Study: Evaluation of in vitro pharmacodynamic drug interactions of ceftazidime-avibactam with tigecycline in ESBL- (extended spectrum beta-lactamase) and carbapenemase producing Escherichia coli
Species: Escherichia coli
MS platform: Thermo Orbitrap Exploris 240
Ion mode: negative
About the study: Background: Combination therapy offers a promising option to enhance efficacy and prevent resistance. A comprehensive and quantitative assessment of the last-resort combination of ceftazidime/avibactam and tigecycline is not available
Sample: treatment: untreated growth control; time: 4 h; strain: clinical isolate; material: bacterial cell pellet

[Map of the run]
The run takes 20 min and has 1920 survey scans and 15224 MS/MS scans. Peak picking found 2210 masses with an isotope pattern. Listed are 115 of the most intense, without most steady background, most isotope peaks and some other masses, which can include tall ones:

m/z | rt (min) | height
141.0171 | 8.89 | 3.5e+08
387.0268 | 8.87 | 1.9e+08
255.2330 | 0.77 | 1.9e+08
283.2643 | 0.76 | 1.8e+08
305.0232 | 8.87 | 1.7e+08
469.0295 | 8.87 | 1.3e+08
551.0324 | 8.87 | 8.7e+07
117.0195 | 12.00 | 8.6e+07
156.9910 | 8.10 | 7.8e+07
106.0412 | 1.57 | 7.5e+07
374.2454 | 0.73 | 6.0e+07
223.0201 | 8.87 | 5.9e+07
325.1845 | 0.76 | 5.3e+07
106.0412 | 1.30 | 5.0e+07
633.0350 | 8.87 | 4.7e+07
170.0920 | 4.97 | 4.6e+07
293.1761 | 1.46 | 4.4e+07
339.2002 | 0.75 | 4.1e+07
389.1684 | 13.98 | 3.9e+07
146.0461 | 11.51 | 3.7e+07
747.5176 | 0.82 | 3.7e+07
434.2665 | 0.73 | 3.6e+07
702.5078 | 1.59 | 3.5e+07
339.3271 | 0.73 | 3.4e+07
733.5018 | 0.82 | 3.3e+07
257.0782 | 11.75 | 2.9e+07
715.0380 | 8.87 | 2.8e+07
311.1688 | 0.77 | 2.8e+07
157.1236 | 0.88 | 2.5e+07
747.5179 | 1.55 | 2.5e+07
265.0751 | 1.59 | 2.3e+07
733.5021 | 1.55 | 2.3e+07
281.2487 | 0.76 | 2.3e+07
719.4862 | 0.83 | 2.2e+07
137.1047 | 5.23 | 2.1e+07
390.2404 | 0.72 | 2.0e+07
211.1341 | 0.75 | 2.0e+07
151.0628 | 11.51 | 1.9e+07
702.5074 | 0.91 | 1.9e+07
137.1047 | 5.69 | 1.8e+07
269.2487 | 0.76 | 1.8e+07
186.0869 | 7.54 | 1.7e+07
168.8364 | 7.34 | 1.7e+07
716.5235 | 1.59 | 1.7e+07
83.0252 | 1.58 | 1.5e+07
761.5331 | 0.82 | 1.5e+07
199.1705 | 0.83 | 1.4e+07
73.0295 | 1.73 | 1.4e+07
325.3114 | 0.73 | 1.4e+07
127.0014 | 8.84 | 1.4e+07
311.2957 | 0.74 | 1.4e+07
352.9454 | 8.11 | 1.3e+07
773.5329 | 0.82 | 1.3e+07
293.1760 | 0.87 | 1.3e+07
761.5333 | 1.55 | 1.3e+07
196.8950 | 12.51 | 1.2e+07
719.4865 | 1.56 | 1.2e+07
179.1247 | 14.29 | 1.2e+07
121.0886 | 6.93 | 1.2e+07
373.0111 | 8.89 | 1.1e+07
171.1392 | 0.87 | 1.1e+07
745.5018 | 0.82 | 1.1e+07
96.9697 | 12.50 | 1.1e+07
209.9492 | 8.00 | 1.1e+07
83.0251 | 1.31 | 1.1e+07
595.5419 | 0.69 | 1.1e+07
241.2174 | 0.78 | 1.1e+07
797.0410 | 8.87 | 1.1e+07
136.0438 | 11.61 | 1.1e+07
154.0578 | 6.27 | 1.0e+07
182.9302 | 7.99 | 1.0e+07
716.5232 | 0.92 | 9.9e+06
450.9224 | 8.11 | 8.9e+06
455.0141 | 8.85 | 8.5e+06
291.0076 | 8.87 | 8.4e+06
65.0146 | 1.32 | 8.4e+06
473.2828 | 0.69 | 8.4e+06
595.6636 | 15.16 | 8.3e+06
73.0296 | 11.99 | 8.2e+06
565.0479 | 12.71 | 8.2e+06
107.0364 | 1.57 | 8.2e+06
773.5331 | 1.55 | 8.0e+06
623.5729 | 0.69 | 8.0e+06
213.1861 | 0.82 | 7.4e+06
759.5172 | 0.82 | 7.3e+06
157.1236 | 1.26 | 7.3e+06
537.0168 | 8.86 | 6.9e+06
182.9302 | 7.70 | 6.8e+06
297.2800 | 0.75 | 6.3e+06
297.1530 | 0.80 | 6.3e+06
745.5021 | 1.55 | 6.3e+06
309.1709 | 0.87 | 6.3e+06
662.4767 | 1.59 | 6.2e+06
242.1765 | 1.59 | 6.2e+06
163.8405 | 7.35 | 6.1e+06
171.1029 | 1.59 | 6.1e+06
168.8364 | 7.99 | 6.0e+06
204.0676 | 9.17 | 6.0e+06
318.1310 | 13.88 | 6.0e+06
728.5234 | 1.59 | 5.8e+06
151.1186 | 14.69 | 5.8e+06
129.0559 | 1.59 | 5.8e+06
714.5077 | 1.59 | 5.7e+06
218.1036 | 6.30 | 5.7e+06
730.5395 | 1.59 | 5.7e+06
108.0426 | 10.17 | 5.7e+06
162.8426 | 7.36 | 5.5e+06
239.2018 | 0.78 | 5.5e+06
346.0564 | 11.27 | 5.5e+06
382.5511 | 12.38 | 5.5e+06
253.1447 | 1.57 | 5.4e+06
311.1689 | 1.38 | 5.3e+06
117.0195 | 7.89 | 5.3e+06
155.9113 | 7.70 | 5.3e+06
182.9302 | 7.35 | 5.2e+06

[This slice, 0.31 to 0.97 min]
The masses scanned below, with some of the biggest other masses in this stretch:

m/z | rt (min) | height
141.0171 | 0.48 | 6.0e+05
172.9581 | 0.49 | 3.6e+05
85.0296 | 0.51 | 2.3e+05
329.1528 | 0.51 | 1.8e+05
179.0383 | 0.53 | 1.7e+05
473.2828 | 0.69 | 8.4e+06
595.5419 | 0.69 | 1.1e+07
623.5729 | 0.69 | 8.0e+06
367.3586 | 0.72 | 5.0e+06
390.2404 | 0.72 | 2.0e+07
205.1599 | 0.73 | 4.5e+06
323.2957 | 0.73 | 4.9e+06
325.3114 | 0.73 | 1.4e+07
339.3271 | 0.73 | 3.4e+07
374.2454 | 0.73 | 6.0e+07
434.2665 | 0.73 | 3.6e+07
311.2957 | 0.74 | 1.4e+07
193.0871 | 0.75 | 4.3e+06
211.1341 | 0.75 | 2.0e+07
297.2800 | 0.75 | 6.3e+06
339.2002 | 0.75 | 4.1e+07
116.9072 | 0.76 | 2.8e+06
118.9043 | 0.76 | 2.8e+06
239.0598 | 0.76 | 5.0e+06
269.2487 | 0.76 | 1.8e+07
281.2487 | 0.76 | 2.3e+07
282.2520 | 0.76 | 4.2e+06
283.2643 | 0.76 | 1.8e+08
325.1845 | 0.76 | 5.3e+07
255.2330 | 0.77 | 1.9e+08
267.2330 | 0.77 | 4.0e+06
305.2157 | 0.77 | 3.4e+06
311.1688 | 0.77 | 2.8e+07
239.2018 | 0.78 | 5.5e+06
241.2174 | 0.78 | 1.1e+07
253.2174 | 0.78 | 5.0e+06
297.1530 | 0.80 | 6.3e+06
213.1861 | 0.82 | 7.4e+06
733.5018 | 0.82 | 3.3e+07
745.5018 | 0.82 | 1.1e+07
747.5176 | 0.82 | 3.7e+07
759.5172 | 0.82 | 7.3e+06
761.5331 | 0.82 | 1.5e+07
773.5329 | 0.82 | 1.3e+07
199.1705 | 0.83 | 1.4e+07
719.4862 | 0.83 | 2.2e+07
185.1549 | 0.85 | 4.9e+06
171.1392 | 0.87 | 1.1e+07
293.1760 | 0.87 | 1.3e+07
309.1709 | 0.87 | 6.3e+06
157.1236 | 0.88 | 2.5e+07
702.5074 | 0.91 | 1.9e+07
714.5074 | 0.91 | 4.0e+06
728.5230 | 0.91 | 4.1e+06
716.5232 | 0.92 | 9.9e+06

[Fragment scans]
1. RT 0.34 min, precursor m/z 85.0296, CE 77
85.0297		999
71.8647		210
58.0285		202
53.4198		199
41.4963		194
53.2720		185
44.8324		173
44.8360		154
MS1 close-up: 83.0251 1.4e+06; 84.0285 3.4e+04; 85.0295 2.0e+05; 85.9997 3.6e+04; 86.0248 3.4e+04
Ion formula C4H5O2-; adduct and structure open. A better scan would help confirm this. Some main peaks are unassigned, so the spectrum may be mixed.

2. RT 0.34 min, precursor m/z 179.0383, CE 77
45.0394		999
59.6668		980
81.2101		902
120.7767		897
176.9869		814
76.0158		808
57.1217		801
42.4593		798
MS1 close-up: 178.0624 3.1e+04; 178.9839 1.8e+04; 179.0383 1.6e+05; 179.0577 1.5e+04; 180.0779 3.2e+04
Best ion formula, uncertain: C6H11O4S-. Some main peaks are unassigned, so the spectrum may be mixed.

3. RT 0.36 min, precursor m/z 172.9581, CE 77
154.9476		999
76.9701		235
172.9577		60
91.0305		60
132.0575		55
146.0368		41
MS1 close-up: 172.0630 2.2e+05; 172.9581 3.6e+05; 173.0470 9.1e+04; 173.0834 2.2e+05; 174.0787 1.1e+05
Best ion formula, uncertain: C2H5O5S2-. A better scan would help confirm this. The spectrum may be mixed.
Fragment ions:
  76.9701 CHO2S- (loss of CH4O3S)
  154.9476 C2H3O4S2- (loss of H2O)
  172.9577 precursor

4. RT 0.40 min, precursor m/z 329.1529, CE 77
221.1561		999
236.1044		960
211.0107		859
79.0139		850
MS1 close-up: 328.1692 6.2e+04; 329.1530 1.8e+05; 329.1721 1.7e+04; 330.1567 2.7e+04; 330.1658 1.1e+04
Best ion formula, uncertain: C17H26ClO4-. A better scan would help confirm this.

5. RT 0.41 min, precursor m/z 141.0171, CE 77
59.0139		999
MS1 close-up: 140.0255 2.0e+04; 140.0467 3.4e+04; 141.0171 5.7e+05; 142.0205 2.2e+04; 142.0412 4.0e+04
Reads as salt cluster ion (C4H6O4Na-). A better scan would help confirm this.

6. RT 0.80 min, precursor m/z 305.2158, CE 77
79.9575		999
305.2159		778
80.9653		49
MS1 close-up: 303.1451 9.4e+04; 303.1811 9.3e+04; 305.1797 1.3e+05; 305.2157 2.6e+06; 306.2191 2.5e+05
Likely 1-Hexadecanesulfonic acid, CCCCCCCCCCCCCCCCS(=O)(=O)O or a close isomer (C16H34O3S, [M-H]-). Class: Organic sulfonic acids and derivatives.
Fragment ions:
  80.9653 HO3S-
  305.2159 precursor

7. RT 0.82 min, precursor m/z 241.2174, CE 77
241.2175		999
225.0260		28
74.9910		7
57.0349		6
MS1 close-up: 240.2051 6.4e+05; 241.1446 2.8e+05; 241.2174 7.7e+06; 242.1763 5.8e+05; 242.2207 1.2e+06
Best ion formula, uncertain: C15H29O2-.

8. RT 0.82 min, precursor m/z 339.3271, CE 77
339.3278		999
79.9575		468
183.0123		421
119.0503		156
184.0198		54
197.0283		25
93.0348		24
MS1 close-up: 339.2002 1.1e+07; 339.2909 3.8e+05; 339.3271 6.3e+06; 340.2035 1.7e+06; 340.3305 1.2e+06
Best ion formula, uncertain: C22H43O2-. The spectrum may be mixed.

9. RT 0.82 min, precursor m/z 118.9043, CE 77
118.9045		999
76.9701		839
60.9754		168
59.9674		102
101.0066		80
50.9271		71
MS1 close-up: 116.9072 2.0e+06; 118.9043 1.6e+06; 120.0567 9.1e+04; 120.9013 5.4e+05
Reads as inorganic or metal-containing ion.

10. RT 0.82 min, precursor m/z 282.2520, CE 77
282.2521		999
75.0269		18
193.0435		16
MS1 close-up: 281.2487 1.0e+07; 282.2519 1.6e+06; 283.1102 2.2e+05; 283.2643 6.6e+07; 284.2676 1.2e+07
Best ion formula, uncertain: C18H33O2-. The selected precursor is its M+1 isotope peak.

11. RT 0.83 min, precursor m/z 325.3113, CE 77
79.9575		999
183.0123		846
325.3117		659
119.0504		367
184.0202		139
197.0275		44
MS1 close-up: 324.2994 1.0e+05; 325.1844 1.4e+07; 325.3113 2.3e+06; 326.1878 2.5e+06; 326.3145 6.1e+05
Best ion formula, uncertain: C21H41O2-. The spectrum may be mixed.

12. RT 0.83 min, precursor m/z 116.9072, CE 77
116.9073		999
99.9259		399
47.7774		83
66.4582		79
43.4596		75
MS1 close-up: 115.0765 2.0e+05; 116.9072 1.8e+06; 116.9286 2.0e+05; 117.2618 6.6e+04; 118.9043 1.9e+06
Ion formula CCl3-; adduct and structure open. A better scan would help confirm this.

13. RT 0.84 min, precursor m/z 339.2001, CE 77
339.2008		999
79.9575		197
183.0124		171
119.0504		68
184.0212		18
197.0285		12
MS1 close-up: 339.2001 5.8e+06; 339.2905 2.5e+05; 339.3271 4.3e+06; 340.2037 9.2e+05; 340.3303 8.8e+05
Reads as calcium adduct ion (CaC13H35N2O3S-).

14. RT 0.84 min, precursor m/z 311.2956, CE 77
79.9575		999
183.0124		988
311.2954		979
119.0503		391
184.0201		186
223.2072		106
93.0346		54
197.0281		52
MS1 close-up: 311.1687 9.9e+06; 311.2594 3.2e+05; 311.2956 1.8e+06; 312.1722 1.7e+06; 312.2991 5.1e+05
Likely formula C20H40O2 ([M-H]-, ion C20H39O2-). The spectrum may be mixed.

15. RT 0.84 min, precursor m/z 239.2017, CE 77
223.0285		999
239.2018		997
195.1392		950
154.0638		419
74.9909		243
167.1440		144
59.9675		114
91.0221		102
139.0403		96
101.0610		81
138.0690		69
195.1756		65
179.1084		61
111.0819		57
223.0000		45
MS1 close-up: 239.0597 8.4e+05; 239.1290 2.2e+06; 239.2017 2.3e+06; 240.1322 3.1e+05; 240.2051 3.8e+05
Ion formula C15H27O2-; adduct and structure open. The spectrum may be mixed.

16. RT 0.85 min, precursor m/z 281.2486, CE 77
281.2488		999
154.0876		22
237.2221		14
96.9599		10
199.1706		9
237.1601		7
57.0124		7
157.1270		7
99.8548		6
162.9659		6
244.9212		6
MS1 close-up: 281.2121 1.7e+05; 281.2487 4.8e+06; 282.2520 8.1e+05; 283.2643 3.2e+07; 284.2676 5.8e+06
Best ion formula, uncertain: C18H33O2-. May be an in-source fragment.

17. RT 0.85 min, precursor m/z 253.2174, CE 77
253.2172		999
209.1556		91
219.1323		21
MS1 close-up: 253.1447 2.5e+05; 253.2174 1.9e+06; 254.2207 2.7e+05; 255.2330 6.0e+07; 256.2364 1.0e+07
Likely formula C16H30O2 ([M-H]-, ion C16H29O2-). A better scan would help confirm this.
Fragment ions:
  209.1556 C13H21O2- (loss of C3H8)
  253.2172 precursor

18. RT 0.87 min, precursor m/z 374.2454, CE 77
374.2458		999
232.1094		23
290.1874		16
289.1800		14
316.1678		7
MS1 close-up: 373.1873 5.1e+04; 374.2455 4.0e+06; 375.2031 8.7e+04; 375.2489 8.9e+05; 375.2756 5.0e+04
Tentatively CC(C)(C)C(=O)Nc1cc(NC(=O)C(C)(C)C)cc(NC(=O)C(C)(C)C)c1 (C21H33N3O3, [M-H]-).
Possible structures for C21H33N3O3 [M-H]- (probability):
  CC(C)(C)C(=O)Nc1cc(NC(=O)C(C)(C)C)cc(NC(=O)C(C)(C)C)c1 (0.55)
  other (0.45)
Fragment ions:
  232.1094 C12H14N3O2-
  290.1874 C16H24N3O2- (loss of C5H8O)
  316.1678 C17H22N3O3- (loss of C4H10)
  374.2458 precursor

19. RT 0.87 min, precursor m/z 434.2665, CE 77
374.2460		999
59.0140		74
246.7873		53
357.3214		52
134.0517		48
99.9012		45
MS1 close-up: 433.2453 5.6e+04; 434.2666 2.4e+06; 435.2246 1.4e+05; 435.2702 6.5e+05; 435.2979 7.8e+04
Elutes with scan 18, and together they fit one molecule, C21H33N3O3, as [M-H]- there and [M+CH3COO]- here. That would make the ion C23H36N3O5-.
Fragment ions:
  59.0140 C2H3O2-
  374.2460 C21H32N3O3- (loss of C2H4O2)

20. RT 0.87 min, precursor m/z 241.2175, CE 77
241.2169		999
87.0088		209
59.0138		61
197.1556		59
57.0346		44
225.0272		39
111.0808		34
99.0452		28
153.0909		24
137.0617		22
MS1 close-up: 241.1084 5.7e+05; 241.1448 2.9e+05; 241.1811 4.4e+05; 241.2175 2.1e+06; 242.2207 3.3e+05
Ion formula C15H29O2-; adduct and structure open. May be an in-source fragment.

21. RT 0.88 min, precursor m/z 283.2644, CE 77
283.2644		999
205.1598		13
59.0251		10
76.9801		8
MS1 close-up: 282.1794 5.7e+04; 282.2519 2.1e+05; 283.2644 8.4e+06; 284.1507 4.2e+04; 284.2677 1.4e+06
Ion formula C18H35O2-; adduct and structure open. A better scan would help confirm this.

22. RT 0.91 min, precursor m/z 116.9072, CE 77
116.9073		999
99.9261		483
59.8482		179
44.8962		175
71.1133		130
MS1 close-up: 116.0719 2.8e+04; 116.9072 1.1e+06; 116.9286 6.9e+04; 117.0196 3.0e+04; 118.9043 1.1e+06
Ion formula CCl3-; adduct and structure open. A better scan would help confirm this.

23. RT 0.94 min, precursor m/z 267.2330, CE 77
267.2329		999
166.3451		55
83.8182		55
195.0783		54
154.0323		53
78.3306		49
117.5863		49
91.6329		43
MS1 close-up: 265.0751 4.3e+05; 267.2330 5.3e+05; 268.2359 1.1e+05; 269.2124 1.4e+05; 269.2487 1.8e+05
Ion formula C17H31O2-; adduct and structure open. A better scan would help confirm this.

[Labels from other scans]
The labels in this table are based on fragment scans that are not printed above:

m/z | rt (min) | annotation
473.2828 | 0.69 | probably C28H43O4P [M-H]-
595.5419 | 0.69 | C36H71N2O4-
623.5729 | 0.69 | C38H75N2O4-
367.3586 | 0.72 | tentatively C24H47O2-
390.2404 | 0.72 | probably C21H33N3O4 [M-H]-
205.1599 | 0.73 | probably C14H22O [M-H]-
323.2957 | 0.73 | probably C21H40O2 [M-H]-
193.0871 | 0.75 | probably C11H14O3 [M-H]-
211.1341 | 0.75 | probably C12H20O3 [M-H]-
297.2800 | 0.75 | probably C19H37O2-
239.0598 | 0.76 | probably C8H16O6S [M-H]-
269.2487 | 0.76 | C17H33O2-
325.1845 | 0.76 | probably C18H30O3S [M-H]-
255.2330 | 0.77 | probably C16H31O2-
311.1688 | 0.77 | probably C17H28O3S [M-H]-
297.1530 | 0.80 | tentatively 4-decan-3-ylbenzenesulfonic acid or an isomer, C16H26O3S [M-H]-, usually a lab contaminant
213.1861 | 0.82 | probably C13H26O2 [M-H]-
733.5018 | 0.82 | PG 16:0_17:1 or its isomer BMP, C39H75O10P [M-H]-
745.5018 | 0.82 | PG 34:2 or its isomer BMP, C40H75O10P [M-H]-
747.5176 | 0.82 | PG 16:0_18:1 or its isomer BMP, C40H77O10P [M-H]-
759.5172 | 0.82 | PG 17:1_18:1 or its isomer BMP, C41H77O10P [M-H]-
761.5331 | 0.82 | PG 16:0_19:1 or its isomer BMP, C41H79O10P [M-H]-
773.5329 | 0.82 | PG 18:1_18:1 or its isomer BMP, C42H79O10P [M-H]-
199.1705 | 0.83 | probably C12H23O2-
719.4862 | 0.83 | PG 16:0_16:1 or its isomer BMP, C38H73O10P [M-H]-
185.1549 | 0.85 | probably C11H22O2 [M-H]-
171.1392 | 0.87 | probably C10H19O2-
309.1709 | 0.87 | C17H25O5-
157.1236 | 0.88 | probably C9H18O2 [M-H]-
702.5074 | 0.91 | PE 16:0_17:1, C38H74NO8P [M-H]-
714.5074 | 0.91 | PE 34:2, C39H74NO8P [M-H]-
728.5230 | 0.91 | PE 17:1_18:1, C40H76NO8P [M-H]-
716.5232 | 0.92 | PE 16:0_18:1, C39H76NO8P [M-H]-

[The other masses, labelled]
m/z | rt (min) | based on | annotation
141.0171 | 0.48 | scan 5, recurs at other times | probably a salt cluster ion (perhaps background, or a peak's tail)
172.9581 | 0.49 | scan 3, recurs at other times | tentatively C2H5O5S2- (the spectrum may be mixed) (perhaps background, or a peak's tail)
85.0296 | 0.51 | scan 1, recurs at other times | probably C4H5O2- (the spectrum may be mixed) (perhaps background, or a peak's tail)
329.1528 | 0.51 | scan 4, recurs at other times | tentatively C17H26ClO4- (perhaps background, or a peak's tail)
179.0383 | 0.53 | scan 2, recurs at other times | tentatively C6H11O4S- (the spectrum may be mixed) (perhaps background, or a peak's tail)
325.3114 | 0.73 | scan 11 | tentatively C21H41O2- (the spectrum may be mixed)
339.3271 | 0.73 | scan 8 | tentatively C22H43O2- (the spectrum may be mixed)
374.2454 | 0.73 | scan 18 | tentatively CC(C)(C)C(=O)Nc1cc(NC(=O)C(C)(C)C)cc(NC(=O)C(C)(C)C)c1, C21H33N3O3 [M-H]-, usually a lab contaminant
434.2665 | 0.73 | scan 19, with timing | probably [M+CH3COO]- of the molecule that gives 374.2454 (C21H33N3O3), usually a lab contaminant
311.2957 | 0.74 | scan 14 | probably C20H40O2 [M-H]- (the spectrum may be mixed)
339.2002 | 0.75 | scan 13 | probably a calcium adduct ion
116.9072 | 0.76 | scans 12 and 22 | probably CCl3-
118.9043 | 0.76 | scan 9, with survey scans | probably an isotope peak of 116.9072
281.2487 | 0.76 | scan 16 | tentatively C18H33O2-
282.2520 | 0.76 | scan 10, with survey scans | probably an isotope peak of 281.2487
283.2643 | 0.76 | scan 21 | probably C18H35O2-
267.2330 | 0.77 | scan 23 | probably C17H31O2-
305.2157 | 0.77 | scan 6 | likely 1-Hexadecanesulfonic acid or an isomer, C16H34O3S [M-H]-, usually a lab contaminant
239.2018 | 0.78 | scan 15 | probably C15H27O2- (the spectrum may be mixed)
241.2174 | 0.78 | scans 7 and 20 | tentatively C15H29O2-
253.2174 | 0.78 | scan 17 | probably C16H30O2 [M-H]-
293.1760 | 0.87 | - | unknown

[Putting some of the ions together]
- At 0.73 min, 2 masses probably come from one molecule, tentatively CC(C)(C)C(=O)Nc1cc(NC(=O)C(C)(C)C)cc(NC(=O)C(C)(C)C)c1 (C21H33N3O3), usually a lab contaminant: 374.2454 [M-H]- and 434.2665 [M+CH3COO]-.